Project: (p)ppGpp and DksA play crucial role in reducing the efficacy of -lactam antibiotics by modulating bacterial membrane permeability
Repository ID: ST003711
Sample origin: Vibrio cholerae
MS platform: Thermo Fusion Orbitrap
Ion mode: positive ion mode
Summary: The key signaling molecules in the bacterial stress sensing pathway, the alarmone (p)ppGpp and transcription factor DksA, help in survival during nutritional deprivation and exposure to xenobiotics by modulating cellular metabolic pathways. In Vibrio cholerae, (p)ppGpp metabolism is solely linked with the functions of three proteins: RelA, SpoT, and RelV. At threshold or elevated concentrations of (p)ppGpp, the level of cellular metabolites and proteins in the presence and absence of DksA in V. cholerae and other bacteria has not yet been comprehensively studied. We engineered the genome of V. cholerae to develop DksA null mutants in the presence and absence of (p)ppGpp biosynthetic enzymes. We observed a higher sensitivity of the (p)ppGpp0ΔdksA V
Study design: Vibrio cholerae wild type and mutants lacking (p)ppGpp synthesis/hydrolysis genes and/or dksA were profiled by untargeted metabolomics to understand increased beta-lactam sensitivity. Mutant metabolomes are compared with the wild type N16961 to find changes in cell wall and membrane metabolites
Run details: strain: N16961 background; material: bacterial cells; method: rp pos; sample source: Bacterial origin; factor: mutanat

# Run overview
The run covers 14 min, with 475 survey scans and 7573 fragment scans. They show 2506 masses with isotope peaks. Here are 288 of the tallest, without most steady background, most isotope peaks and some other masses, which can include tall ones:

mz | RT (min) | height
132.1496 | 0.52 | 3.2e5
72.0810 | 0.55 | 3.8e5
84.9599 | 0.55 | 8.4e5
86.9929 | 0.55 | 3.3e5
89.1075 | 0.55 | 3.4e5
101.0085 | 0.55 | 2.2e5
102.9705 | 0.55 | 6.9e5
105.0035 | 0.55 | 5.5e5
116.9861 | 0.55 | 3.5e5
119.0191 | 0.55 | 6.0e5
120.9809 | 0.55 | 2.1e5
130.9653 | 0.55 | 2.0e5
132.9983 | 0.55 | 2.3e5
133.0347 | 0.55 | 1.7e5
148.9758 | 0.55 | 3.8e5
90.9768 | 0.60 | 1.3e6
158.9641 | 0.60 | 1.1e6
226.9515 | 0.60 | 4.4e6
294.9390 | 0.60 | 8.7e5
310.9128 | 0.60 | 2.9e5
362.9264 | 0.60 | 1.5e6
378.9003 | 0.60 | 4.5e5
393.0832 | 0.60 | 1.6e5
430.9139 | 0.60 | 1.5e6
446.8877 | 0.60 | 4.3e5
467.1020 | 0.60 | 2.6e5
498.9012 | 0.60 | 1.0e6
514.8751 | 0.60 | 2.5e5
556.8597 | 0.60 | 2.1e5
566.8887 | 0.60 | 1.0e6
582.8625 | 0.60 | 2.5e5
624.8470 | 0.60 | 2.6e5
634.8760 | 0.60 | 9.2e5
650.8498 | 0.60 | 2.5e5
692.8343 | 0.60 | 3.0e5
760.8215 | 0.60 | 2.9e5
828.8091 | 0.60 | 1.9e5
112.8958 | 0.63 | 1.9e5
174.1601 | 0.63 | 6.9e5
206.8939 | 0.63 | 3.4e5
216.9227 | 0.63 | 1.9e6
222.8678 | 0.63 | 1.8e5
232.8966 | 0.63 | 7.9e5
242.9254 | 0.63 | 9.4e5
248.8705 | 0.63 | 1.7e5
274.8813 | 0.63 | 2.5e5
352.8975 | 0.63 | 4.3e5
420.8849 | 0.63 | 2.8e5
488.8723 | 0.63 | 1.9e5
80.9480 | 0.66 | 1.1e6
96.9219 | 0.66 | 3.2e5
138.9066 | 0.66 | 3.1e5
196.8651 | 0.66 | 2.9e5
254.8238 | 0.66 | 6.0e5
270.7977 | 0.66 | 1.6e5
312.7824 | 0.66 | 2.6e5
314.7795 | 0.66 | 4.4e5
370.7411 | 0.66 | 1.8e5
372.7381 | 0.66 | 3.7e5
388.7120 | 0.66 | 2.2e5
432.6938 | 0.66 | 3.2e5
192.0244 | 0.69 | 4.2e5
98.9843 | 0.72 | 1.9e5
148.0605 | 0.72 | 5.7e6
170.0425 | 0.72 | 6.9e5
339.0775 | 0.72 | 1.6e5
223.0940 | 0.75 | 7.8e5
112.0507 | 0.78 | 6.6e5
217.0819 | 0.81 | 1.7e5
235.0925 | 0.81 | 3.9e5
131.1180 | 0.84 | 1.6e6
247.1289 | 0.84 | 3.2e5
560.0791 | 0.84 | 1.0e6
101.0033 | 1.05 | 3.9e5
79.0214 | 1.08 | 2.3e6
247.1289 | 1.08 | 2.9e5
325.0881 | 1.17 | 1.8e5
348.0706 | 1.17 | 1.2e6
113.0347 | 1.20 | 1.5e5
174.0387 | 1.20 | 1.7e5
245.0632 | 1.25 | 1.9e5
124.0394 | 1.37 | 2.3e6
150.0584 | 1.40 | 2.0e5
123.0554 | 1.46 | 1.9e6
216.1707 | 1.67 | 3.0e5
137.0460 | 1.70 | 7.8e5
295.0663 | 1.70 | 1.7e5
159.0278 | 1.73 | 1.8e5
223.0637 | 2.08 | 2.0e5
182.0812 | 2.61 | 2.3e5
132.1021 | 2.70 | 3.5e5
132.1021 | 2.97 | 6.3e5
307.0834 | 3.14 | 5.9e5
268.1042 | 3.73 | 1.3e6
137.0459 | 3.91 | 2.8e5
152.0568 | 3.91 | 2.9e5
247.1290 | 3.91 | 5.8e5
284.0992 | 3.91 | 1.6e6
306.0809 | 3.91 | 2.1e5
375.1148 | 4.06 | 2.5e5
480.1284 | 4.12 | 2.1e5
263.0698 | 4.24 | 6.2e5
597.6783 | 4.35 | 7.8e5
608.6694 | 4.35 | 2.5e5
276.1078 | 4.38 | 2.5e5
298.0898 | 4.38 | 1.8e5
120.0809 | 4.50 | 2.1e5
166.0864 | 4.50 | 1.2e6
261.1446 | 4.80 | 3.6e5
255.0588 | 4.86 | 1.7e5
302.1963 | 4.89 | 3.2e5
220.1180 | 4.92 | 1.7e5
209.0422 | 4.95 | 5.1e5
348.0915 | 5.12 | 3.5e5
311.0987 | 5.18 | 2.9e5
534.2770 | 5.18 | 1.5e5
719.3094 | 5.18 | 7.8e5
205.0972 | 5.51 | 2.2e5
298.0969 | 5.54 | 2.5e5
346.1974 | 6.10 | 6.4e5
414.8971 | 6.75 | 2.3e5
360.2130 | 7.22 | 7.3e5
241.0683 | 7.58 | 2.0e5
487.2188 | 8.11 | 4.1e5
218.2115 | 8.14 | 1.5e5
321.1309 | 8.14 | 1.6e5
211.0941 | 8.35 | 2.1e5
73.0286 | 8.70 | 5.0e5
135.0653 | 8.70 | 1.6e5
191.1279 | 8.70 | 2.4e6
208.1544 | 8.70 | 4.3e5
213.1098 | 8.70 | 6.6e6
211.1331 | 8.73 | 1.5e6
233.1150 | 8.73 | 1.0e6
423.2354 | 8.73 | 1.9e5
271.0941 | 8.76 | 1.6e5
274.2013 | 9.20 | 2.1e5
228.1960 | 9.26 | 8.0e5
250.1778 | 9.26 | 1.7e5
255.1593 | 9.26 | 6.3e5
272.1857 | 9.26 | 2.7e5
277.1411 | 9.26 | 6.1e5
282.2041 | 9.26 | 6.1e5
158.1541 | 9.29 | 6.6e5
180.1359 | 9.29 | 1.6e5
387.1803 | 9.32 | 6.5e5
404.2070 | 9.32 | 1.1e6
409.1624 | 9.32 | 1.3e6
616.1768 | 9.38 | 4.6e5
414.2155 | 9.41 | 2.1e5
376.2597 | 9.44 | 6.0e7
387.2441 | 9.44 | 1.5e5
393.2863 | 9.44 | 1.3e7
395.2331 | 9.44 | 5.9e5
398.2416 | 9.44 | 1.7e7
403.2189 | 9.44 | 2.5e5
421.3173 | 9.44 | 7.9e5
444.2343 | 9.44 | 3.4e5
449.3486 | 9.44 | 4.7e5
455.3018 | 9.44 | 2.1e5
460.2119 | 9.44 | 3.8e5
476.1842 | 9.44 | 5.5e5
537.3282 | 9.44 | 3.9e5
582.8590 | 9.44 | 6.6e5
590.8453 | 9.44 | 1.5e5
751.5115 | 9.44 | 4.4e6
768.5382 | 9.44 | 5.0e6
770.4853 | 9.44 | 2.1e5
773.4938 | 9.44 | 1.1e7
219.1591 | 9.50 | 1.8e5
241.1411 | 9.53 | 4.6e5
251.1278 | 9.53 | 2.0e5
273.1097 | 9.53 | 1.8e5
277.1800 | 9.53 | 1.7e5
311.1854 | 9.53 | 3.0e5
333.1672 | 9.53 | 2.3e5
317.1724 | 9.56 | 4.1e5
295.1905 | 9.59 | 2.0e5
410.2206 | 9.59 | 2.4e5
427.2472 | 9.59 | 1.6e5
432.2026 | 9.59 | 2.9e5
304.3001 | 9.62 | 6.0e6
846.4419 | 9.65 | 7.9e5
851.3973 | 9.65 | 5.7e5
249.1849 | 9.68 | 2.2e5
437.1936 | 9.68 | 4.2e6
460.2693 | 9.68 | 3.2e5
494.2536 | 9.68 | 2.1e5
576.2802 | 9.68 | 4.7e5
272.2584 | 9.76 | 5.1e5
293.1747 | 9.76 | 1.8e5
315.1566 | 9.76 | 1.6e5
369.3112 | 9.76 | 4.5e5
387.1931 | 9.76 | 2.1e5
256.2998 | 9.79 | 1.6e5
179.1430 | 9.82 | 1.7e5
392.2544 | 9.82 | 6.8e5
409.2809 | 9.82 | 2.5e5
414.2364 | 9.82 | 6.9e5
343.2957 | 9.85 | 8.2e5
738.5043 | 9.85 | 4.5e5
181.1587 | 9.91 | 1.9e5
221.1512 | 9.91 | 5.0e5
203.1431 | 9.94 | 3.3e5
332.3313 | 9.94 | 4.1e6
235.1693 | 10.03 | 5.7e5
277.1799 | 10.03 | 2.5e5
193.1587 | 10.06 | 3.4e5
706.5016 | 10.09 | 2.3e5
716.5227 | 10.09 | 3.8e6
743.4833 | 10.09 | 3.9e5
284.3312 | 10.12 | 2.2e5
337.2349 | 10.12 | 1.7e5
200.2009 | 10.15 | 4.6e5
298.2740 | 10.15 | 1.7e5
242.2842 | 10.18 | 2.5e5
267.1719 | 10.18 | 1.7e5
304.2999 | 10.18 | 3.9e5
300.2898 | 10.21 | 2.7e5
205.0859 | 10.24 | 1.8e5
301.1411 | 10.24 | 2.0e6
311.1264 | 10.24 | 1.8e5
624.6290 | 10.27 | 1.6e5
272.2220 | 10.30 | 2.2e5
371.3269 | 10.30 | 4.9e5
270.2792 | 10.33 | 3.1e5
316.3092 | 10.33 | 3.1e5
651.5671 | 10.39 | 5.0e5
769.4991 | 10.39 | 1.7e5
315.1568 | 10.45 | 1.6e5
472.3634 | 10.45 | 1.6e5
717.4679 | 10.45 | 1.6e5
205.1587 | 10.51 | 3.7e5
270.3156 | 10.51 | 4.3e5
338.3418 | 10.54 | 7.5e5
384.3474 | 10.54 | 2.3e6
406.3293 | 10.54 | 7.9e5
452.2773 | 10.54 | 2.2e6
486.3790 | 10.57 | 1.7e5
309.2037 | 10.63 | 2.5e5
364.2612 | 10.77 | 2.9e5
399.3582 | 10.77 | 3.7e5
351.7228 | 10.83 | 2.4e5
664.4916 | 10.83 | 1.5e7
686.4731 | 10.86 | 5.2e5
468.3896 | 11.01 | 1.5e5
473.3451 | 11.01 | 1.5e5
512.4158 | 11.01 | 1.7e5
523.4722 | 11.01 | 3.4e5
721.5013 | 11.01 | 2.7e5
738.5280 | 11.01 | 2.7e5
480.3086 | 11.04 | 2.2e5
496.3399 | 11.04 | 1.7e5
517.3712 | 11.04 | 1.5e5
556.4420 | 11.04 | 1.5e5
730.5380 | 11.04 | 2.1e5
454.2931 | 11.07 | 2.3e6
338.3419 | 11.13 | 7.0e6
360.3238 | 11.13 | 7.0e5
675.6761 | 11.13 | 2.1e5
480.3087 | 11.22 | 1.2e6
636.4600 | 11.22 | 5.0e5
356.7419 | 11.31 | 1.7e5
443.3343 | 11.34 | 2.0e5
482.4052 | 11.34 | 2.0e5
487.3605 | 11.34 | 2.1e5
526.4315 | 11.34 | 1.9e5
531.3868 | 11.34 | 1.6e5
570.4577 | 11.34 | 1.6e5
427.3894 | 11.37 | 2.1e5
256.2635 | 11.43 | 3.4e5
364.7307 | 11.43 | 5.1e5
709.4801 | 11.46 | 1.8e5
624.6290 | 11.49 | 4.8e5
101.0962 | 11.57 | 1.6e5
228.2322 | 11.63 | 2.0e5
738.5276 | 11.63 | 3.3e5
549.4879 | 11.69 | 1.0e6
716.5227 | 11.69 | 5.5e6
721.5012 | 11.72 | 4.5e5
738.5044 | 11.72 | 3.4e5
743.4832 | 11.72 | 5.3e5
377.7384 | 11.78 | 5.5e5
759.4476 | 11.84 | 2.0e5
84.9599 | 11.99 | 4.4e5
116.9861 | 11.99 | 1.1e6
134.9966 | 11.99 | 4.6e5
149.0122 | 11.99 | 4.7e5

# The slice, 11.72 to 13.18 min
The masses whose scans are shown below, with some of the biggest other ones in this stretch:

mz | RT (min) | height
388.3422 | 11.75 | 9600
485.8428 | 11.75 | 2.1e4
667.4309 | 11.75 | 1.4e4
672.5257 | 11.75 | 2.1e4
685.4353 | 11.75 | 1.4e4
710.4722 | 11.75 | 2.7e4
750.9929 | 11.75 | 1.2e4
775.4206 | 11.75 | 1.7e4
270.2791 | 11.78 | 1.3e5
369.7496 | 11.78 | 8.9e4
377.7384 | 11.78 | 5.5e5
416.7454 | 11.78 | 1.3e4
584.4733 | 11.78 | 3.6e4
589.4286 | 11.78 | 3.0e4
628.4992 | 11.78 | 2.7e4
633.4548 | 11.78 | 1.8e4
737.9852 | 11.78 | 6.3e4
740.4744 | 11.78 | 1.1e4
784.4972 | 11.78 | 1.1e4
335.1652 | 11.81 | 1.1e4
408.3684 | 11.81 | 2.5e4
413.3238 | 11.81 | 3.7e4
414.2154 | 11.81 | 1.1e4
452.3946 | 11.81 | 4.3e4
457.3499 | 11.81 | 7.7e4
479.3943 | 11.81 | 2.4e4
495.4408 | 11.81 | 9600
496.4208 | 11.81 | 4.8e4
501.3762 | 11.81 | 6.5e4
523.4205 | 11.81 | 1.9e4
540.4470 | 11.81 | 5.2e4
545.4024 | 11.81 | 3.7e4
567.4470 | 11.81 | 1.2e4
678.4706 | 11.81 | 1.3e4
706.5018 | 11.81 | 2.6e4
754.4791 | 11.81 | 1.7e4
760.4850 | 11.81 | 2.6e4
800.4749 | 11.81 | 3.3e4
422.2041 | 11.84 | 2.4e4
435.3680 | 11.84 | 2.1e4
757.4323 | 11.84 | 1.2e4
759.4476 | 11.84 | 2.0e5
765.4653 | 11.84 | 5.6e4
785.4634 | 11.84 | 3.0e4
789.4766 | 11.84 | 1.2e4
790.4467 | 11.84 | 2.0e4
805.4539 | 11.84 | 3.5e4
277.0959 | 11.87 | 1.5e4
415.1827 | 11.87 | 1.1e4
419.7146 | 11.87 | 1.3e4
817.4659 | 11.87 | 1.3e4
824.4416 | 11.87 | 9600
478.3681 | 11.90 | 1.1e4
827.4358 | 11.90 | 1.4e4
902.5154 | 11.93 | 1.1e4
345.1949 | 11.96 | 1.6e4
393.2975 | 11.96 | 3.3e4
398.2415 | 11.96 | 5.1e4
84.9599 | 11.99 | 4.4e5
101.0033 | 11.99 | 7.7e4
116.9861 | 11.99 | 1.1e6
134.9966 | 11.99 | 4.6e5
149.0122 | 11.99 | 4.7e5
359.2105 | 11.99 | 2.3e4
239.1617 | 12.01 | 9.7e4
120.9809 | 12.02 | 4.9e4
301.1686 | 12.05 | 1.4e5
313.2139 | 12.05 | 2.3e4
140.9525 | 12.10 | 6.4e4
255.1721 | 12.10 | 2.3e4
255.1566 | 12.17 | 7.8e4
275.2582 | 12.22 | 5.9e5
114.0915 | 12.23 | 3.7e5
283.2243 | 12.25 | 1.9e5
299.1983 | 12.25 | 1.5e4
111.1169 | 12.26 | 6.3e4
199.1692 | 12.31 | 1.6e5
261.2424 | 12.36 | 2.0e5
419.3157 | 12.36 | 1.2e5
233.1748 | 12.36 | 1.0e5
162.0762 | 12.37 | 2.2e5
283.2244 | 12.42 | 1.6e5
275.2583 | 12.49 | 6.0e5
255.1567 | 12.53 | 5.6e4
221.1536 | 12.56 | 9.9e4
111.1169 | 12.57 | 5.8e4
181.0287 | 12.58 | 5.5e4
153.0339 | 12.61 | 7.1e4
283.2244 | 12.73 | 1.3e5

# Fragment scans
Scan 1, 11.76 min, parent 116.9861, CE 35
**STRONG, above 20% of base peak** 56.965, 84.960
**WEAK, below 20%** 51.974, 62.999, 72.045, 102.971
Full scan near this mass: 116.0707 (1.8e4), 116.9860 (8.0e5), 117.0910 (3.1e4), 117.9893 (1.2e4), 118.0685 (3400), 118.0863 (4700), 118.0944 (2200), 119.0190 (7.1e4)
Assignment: Likely inorganic or metal-containing ion. (p = 0.80)

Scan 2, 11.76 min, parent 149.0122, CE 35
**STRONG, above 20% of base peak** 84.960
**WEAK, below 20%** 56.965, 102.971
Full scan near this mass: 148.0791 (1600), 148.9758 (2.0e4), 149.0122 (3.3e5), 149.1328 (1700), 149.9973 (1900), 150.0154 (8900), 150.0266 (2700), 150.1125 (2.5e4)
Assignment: Likely calcium adduct ion: CaC3H9O4+. (p = 0.96)

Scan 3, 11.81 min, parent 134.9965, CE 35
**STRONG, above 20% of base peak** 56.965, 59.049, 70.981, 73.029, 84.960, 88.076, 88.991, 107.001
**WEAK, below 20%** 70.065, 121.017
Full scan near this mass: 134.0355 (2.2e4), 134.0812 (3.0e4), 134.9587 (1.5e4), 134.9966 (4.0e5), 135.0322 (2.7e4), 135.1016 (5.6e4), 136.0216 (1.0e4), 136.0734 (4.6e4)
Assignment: Likely metal adduct ion. (p = 0.85)

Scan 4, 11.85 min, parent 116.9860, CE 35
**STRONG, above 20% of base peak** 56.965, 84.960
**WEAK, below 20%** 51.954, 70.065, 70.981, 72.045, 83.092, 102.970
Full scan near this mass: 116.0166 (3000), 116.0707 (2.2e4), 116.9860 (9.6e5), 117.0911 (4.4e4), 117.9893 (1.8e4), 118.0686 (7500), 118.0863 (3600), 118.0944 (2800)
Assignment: Likely inorganic or metal-containing ion. (p = 0.80)

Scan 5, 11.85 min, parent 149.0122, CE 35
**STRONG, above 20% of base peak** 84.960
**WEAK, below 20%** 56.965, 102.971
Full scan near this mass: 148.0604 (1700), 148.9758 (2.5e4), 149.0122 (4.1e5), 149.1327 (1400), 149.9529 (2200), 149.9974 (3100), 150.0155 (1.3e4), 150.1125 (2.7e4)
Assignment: Likely calcium adduct ion: CaC3H9O4+. (p = 0.96)

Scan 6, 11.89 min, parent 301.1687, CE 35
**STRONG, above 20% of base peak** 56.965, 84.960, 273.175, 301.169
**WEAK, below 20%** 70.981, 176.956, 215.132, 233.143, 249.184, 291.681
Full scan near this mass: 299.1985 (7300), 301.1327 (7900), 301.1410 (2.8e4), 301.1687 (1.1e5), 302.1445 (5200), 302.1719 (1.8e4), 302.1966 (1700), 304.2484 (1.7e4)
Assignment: Likely calcium adduct ion: CaC14H29O4+. (p = 0.53)

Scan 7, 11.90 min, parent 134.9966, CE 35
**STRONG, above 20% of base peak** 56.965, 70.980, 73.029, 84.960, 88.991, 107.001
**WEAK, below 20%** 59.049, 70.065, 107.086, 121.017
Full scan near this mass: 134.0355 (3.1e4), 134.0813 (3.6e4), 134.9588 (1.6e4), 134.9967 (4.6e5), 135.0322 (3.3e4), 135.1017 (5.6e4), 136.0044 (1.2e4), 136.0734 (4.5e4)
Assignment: Likely metal adduct ion. (p = 0.85)

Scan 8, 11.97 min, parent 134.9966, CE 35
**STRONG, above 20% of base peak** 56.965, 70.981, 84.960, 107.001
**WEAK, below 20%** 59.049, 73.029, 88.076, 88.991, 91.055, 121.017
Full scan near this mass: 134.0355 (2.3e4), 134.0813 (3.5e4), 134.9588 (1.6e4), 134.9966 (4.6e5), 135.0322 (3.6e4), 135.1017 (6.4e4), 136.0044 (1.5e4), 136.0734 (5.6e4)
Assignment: Likely metal adduct ion. (p = 0.85)

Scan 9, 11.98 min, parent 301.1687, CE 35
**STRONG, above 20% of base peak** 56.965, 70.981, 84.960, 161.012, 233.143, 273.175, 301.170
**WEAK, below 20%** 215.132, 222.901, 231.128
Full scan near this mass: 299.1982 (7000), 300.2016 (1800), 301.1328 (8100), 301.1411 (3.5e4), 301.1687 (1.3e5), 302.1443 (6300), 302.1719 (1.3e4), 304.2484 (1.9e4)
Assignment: Likely calcium adduct ion: CaC14H29O4+. (p = 0.53)

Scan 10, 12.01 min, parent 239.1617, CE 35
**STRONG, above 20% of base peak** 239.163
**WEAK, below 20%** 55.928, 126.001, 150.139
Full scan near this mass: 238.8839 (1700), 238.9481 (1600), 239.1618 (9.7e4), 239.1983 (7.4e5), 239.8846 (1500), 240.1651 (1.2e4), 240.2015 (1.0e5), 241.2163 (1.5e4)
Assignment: Tentative composition C12H24NaO3+. The spectrum may be mixed.

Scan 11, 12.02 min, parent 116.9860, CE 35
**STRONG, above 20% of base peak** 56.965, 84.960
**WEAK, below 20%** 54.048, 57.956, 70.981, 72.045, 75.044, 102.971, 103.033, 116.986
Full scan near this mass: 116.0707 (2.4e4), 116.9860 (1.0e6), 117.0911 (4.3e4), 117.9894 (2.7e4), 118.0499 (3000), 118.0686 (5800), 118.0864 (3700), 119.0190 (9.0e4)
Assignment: Likely inorganic or metal-containing ion. (p = 0.80)

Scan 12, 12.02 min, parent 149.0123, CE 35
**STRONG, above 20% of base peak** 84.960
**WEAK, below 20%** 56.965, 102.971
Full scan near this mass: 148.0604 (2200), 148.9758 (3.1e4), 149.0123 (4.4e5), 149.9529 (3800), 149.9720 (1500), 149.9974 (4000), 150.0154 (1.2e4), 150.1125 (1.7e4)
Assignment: Likely calcium adduct ion: CaC3H9O4+. (p = 0.96)

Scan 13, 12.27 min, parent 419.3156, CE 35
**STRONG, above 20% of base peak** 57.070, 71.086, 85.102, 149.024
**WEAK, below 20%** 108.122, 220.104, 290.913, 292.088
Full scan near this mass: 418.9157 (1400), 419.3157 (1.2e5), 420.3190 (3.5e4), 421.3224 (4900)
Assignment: Formula C26H42O4 ([M+H]+), rings plus double bonds: 6. No structure assigned.
Peak formulas, by exact mass: 57.070 C4H9+ | 71.086 C5H11+ | 85.102 C6H13+ | 149.024 C8H5O3+

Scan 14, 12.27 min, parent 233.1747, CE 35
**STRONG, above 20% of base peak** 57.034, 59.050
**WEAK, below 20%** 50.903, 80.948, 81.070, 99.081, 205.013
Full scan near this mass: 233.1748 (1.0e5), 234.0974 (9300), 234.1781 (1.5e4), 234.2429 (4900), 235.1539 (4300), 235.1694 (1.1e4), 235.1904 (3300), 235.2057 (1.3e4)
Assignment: Composition C12H25O4+; not identified further. (p = 0.98).
Structure candidates, most likely first: 0.05 C=CCOCC(C)OCC(C)OCC(C)O as [M+H]+ | 0.05 Tetrapropylene glycol, CC(O)COC(C)COC(C)COC(C)CO as [M+H-H2O]+ | 0.90 something else
Peak formulas, by exact mass: 57.034 C3H5O+ | 59.050 C3H7O+ | 81.070 C6H9+ | 99.081 C6H11O+

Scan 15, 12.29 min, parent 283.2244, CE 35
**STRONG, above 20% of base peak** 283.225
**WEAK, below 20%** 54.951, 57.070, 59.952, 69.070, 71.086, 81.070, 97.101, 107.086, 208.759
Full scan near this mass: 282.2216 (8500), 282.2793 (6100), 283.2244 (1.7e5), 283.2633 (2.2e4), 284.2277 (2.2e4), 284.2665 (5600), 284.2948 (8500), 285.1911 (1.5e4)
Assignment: C15H32NaO3+; most likely C15H32O3 as [M+Na]+. No structure assigned. (p = 0.90). Class: Organooxygen compounds. This ion alone may not settle the call.
Peak formulas, by exact mass: 57.070 C4H9+ | 69.070 C5H9+ | 71.086 C5H11+ | 81.070 C6H9+ | 97.101 C7H13+ | 107.086 C8H11+ | 283.225 precursor

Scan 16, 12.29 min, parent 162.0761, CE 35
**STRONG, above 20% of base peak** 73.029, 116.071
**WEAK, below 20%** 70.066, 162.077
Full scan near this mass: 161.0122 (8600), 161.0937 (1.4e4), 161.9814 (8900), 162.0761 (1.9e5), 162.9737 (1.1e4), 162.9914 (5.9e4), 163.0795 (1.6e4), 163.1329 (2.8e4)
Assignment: Composition C6H12NO4+; not identified further. (p = 0.99).
Peak formulas, by exact mass: 70.066 C4H8N+ | 73.029 C3H5O2+ | 116.071 C5H10NO2+ | 162.077 precursor

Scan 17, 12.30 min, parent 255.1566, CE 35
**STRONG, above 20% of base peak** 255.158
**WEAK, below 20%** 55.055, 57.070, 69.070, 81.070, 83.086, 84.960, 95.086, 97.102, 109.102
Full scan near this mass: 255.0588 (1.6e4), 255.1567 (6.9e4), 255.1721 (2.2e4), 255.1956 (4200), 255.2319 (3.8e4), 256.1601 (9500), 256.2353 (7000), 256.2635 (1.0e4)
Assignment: Composition C12H24NaO4+; not identified further. This ion alone may not settle the call. (p = 0.96).
Peak formulas, by exact mass: 55.055 C4H7+ | 57.070 C4H9+ | 69.070 C5H9+ | 81.070 C6H9+ | 83.086 C6H11+ | 95.086 C7H11+ | 97.102 C7H13+ | 109.102 C8H13+ | 255.158 precursor

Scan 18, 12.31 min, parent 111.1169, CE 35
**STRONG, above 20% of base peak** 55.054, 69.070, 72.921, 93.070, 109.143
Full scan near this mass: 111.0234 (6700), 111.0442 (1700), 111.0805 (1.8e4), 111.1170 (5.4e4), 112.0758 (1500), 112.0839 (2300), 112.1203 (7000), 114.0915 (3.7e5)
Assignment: Composition C8H15+; not identified further. (p = 1.00).
Peak formulas, by exact mass: 55.054 C4H7+ | 69.070 C5H9+

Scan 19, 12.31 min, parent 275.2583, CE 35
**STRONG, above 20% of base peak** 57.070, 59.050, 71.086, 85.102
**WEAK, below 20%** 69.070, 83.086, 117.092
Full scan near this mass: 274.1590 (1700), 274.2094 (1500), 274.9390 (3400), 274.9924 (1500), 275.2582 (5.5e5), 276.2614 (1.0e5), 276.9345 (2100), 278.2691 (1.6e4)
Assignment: C16H35O3+; most likely C16H34O3 as [M+H]+. No structure assigned. (p = 0.99).
Structure candidates for C16H34O3 [M+H]+, most likely first: 0.11 1-(1-decoxypropan-2-yloxy)propan-2-ol, CCCCCCCCCCOCC(C)OCC(C)O | 0.08 CC(C)CCCC(C)CCOCC(C)OCC(C)O (in silico) | 0.81 something else
Peak formulas, by exact mass: 57.070 C4H9+ | 59.050 C3H7O+ | 69.070 C5H9+ | 71.086 C5H11+ | 85.102 C6H13+ | 117.092 C6H13O2+

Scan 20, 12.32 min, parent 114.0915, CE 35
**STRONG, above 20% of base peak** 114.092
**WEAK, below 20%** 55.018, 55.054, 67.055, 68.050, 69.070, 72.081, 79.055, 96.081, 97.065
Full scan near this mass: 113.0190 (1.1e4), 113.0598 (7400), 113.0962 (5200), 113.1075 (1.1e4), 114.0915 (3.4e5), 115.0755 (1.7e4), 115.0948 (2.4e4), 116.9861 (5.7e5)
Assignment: Composition C6H12NO+; not identified further. (p = 1.00).
Peak formulas, by exact mass: 55.018 C3H3O+ | 55.054 C4H7+ | 67.055 C5H7+ | 68.050 C4H6N+ | 69.070 C5H9+ | 72.081 C4H10N+ | 79.055 C6H7+ | 96.081 C6H10N+ | 97.065 C6H9O+ | 114.092 precursor

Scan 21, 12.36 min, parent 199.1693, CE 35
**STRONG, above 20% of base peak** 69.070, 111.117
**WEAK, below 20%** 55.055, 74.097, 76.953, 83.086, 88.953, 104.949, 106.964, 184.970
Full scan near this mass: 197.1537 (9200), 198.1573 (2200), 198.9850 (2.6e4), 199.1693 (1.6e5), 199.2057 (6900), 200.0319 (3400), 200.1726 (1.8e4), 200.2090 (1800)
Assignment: Composition C12H23O2+; not identified further. (p = 1.00).
Peak formulas, by exact mass: 55.055 C4H7+ | 69.070 C5H9+ | 83.086 C6H11+ | 111.117 C8H15+

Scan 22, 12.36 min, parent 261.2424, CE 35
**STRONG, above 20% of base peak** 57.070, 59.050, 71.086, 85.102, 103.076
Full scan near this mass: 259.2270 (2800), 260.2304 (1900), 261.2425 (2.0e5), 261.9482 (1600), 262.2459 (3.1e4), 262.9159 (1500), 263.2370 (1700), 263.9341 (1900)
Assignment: C15H33O3+; most likely C15H32O3 as [M+H]+. No structure assigned. (p = 0.97). Class: Organooxygen compounds.
Structure candidates for C15H32O3 [M+H]+, most likely first: 0.45 1-[2-(2-methoxyethoxy)ethoxy]decane, CCCCCCCCCCOCCOCCOC | 0.55 something else
Peak formulas, by exact mass: 57.070 C4H9+ | 59.050 C3H7O+ | 71.086 C5H11+ | 85.102 C6H13+ | 103.076 C5H11O2+

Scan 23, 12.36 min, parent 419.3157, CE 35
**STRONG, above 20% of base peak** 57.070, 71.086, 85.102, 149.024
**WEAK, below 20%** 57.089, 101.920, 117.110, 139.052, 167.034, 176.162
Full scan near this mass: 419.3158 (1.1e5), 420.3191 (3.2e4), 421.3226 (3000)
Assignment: Ion C26H43O4+; neutral C26H42O4, RDBE 6; structure open.
Peak formulas, by exact mass: 57.070 C4H9+ | 71.086 C5H11+ | 85.102 C6H13+ | 149.024 C8H5O3+ | 167.034 C8H7O4+

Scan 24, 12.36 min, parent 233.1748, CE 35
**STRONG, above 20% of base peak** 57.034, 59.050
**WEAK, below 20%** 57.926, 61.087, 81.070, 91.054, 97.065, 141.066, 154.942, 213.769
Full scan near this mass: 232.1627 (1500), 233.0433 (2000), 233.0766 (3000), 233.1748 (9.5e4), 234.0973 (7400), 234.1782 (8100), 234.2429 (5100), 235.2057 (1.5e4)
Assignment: Composition C12H25O4+; not identified further. (p = 0.98).
Structure candidates, most likely first: 0.05 C=CCOCC(C)OCC(C)OCC(C)O as [M+H]+ | 0.05 Tetrapropylene glycol, CC(O)COC(C)COC(C)COC(C)CO as [M+H-H2O]+ | 0.90 something else
Peak formulas, by exact mass: 57.034 C3H5O+ | 59.050 C3H7O+ | 91.054 C7H7+ | 97.065 C6H9O+

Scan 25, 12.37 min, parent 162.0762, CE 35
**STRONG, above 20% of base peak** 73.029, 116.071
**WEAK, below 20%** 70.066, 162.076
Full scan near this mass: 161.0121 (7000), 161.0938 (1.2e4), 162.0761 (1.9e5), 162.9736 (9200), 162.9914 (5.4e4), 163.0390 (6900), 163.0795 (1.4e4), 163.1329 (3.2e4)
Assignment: Composition C6H12NO4+; not identified further. (p = 0.99).
Peak formulas, by exact mass: 70.066 C4H8N+ | 73.029 C3H5O2+ | 116.071 C5H10NO2+ | 162.076 precursor

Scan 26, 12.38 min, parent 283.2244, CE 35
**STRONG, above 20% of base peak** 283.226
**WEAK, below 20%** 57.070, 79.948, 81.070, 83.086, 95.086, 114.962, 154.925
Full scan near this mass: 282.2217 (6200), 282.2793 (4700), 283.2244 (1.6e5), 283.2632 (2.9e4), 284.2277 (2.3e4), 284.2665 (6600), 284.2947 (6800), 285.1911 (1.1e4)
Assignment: C15H32NaO3+; most likely C15H32O3 as [M+Na]+. No structure assigned. (p = 0.90). Class: Organooxygen compounds. This ion alone may not settle the call.
Peak formulas, by exact mass: 57.070 C4H9+ | 81.070 C6H9+ | 83.086 C6H11+ | 95.086 C7H11+ | 283.226 precursor

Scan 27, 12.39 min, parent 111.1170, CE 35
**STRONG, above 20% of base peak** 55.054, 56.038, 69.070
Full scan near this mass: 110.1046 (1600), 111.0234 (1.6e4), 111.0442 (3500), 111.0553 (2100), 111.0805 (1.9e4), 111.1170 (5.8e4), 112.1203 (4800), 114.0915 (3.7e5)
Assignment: Composition C8H15+; not identified further. (p = 1.00).
Peak formulas, by exact mass: 55.054 C4H7+ | 69.070 C5H9+

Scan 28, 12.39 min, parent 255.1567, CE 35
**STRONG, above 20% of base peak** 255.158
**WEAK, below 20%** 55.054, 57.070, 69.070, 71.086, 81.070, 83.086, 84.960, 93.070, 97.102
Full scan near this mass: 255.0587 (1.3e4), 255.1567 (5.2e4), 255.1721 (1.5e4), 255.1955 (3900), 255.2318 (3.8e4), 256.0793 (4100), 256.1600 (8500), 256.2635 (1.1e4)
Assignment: Composition C12H24NaO4+; not identified further. This ion alone may not settle the call. (p = 0.96).
Peak formulas, by exact mass: 55.054 C4H7+ | 57.070 C4H9+ | 69.070 C5H9+ | 71.086 C5H11+ | 81.070 C6H9+ | 83.086 C6H11+ | 93.070 C7H9+ | 97.102 C7H13+ | 255.158 precursor

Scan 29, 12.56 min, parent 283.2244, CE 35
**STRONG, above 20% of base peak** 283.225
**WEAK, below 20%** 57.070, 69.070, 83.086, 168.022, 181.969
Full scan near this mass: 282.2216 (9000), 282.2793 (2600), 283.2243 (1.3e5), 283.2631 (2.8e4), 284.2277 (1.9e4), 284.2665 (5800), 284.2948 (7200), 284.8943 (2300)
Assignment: C15H32NaO3+; most likely C15H32O3 as [M+Na]+. No structure assigned. (p = 0.90). Class: Organooxygen compounds. This ion alone may not settle the call.
Peak formulas, by exact mass: 57.070 C4H9+ | 69.070 C5H9+ | 83.086 C6H11+ | 283.225 precursor

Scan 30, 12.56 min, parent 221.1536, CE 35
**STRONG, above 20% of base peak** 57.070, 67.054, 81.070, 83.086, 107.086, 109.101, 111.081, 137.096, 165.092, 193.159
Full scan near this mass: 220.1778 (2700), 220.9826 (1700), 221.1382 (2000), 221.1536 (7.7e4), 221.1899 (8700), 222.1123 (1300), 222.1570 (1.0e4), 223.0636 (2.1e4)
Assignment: Composition C14H21O2+; not identified further. (p = 1.00).
Peak formulas, by exact mass: 57.070 C4H9+ | 67.054 C5H7+ | 81.070 C6H9+ | 83.086 C6H11+ | 107.086 C8H11+ | 109.101 C8H13+ | 111.081 C7H11O+ | 137.096 C9H13O+ | 165.092 C10H13O2+ | 193.159 C13H21O+

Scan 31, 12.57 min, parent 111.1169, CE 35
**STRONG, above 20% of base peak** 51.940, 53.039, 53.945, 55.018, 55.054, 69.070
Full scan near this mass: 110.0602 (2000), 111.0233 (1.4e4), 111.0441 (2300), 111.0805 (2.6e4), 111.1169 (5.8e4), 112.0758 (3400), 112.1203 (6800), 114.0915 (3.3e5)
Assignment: Composition C8H15+; not identified further. (p = 1.00).
Peak formulas, by exact mass: 53.039 C4H5+ | 55.054 C4H7+ | 69.070 C5H9+

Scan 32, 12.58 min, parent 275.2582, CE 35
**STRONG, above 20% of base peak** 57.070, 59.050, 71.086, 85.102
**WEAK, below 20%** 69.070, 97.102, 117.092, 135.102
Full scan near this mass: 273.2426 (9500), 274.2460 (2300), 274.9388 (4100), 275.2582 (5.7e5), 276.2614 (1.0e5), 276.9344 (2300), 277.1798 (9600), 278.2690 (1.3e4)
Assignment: C16H35O3+; most likely C16H34O3 as [M+H]+. No structure assigned. (p = 0.99).
Structure candidates for C16H34O3 [M+H]+, most likely first: 0.11 1-(1-decoxypropan-2-yloxy)propan-2-ol, CCCCCCCCCCOCC(C)OCC(C)O | 0.08 CC(C)CCCC(C)CCOCC(C)OCC(C)O (in silico) | 0.81 something else
Peak formulas, by exact mass: 57.070 C4H9+ | 59.050 C3H7O+ | 69.070 C5H9+ | 71.086 C5H11+ | 85.102 C6H13+ | 117.092 C6H13O2+

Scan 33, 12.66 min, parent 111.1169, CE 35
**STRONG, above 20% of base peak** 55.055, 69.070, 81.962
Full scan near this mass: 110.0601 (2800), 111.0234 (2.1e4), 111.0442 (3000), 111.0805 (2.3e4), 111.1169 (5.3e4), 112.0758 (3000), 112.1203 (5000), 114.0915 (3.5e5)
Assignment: Composition C8H15+; not identified further. (p = 1.00).
Structure candidates for C8H16O [M+H-H2O]+, most likely first: 0.08 Octanal, CCCCCCCC=O | 0.08 1-Octen-3-ol, C=CC(O)CCCCC | 0.07 2-Octanone, CCCCCCC(C)=O | 0.77 something else
Peak formulas, by exact mass: 55.055 C4H7+ | 69.070 C5H9+

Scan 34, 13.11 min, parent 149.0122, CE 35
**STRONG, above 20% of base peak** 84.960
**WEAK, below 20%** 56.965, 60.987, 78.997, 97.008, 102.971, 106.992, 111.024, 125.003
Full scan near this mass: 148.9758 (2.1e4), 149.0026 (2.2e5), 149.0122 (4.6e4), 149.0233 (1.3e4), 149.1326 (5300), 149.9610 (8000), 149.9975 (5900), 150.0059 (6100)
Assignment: Likely calcium adduct ion: CaC3H9O4+. (p = 0.54) The spectrum may be mixed.

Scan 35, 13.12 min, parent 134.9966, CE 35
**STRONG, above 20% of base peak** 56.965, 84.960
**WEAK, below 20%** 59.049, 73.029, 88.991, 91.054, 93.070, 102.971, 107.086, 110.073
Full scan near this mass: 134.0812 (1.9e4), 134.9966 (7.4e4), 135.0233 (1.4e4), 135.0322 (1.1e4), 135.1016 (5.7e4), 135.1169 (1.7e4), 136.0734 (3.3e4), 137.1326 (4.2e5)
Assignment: Likely calcium adduct ion: CaC2H7O4+. (p = 0.78) The spectrum may be mixed.

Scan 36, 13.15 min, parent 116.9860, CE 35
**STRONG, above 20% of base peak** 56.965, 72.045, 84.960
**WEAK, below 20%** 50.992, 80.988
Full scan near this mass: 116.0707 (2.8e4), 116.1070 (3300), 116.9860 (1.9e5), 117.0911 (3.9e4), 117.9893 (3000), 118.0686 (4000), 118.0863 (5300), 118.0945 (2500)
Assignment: Likely inorganic or metal-containing ion. (p = 0.80)

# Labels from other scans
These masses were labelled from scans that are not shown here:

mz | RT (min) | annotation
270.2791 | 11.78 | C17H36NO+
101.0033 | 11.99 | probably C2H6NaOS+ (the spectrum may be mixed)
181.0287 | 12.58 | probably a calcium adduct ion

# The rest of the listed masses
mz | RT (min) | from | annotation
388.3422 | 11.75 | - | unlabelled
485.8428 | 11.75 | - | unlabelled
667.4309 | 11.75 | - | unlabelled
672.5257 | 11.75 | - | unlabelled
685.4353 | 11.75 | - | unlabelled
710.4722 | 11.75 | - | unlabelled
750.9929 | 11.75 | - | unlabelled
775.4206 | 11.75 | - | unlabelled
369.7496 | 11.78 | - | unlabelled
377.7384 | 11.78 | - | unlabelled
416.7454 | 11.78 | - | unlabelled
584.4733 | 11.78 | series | likely a PEG-type polymer or detergent, one of a series 44.026 Da apart in neutral mass
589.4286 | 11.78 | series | likely a PEG-type polymer or detergent, one of a series 44.026 Da apart in neutral mass
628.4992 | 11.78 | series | likely a PEG-type polymer or detergent, one of a series 44.026 Da apart in neutral mass
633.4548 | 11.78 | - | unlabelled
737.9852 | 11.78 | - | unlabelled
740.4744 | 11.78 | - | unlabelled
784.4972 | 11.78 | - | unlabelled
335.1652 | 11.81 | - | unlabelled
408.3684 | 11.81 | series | likely a PEG-type polymer or detergent, one of a series 44.026 Da apart in neutral mass
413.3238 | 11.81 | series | likely a PEG-type polymer or detergent, one of a series 44.026 Da apart in neutral mass
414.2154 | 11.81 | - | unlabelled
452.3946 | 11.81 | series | likely a PEG-type polymer or detergent, one of a series 44.026 Da apart in neutral mass
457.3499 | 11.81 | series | likely a PEG-type polymer or detergent, one of a series 44.026 Da apart in neutral mass
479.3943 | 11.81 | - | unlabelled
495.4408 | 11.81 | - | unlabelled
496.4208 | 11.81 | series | likely a PEG-type polymer or detergent, one of a series 44.026 Da apart in neutral mass
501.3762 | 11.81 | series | likely a PEG-type polymer or detergent, one of a series 44.026 Da apart in neutral mass
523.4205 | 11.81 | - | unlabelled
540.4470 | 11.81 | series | likely a PEG-type polymer or detergent, one of a series 44.026 Da apart in neutral mass
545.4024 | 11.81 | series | likely a PEG-type polymer or detergent, one of a series 44.026 Da apart in neutral mass
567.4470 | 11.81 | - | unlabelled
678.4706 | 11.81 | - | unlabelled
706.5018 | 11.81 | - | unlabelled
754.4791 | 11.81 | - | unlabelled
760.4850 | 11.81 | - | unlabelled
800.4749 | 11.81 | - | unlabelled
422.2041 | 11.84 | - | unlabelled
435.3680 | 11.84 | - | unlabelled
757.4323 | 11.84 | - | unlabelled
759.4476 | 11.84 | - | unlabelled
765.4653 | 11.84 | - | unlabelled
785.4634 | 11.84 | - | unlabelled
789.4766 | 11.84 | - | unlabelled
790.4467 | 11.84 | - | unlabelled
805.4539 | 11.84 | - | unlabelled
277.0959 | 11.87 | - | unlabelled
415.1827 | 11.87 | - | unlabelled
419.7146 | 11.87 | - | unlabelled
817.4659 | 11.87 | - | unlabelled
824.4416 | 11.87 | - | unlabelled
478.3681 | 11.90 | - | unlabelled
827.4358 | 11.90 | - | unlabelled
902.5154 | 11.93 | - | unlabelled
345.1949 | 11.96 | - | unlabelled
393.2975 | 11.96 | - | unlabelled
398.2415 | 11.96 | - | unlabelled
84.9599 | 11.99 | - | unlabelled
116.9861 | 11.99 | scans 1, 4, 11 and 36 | probably an inorganic or metal-containing ion
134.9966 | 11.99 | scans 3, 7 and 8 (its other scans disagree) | probably a metal adduct ion
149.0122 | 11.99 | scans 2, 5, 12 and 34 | probably a calcium adduct ion
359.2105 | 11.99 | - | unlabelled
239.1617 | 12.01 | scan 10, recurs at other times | tentatively C12H24NaO3+ (the spectrum may be mixed) (perhaps background, or a peak's tail)
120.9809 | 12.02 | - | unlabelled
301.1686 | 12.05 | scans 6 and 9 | probably a calcium adduct ion
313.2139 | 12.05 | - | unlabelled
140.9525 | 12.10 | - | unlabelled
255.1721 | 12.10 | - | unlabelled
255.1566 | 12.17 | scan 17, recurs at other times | probably C12H24NaO4+ (perhaps background, or a peak's tail)
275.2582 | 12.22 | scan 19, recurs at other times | probably C16H34O3 [M+H]+ (perhaps background, or a peak's tail)
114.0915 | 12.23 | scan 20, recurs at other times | C6H12NO+ (perhaps background, or a peak's tail)
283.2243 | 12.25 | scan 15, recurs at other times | probably C15H32O3 [M+Na]+ (perhaps background, or a peak's tail)
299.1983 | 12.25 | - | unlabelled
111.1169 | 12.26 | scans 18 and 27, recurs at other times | C8H15+ (perhaps background, or a peak's tail)
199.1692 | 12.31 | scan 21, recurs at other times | C12H23O2+ (perhaps background, or a peak's tail)
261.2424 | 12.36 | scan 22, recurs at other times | probably C15H32O3 [M+H]+ (perhaps background, or a peak's tail)
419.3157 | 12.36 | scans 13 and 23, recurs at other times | probably C26H42O4 [M+H]+ (perhaps background, or a peak's tail)
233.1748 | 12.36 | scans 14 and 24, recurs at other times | C12H25O4+ (perhaps background, or a peak's tail)
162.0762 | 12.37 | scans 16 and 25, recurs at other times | C6H12NO4+ (perhaps background, or a peak's tail)
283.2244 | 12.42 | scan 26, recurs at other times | probably C15H32O3 [M+Na]+ (perhaps background, or a peak's tail)
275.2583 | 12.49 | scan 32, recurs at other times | probably C16H34O3 [M+H]+ (perhaps background, or a peak's tail)
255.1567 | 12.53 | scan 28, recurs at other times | probably C12H24NaO4+ (perhaps background, or a peak's tail)
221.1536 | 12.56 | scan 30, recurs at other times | C14H21O2+ (perhaps background, or a peak's tail)
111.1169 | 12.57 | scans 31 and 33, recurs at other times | C8H15+ (perhaps background, or a peak's tail)
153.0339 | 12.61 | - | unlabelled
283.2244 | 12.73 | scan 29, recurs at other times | probably C15H32O3 [M+Na]+ (perhaps background, or a peak's tail)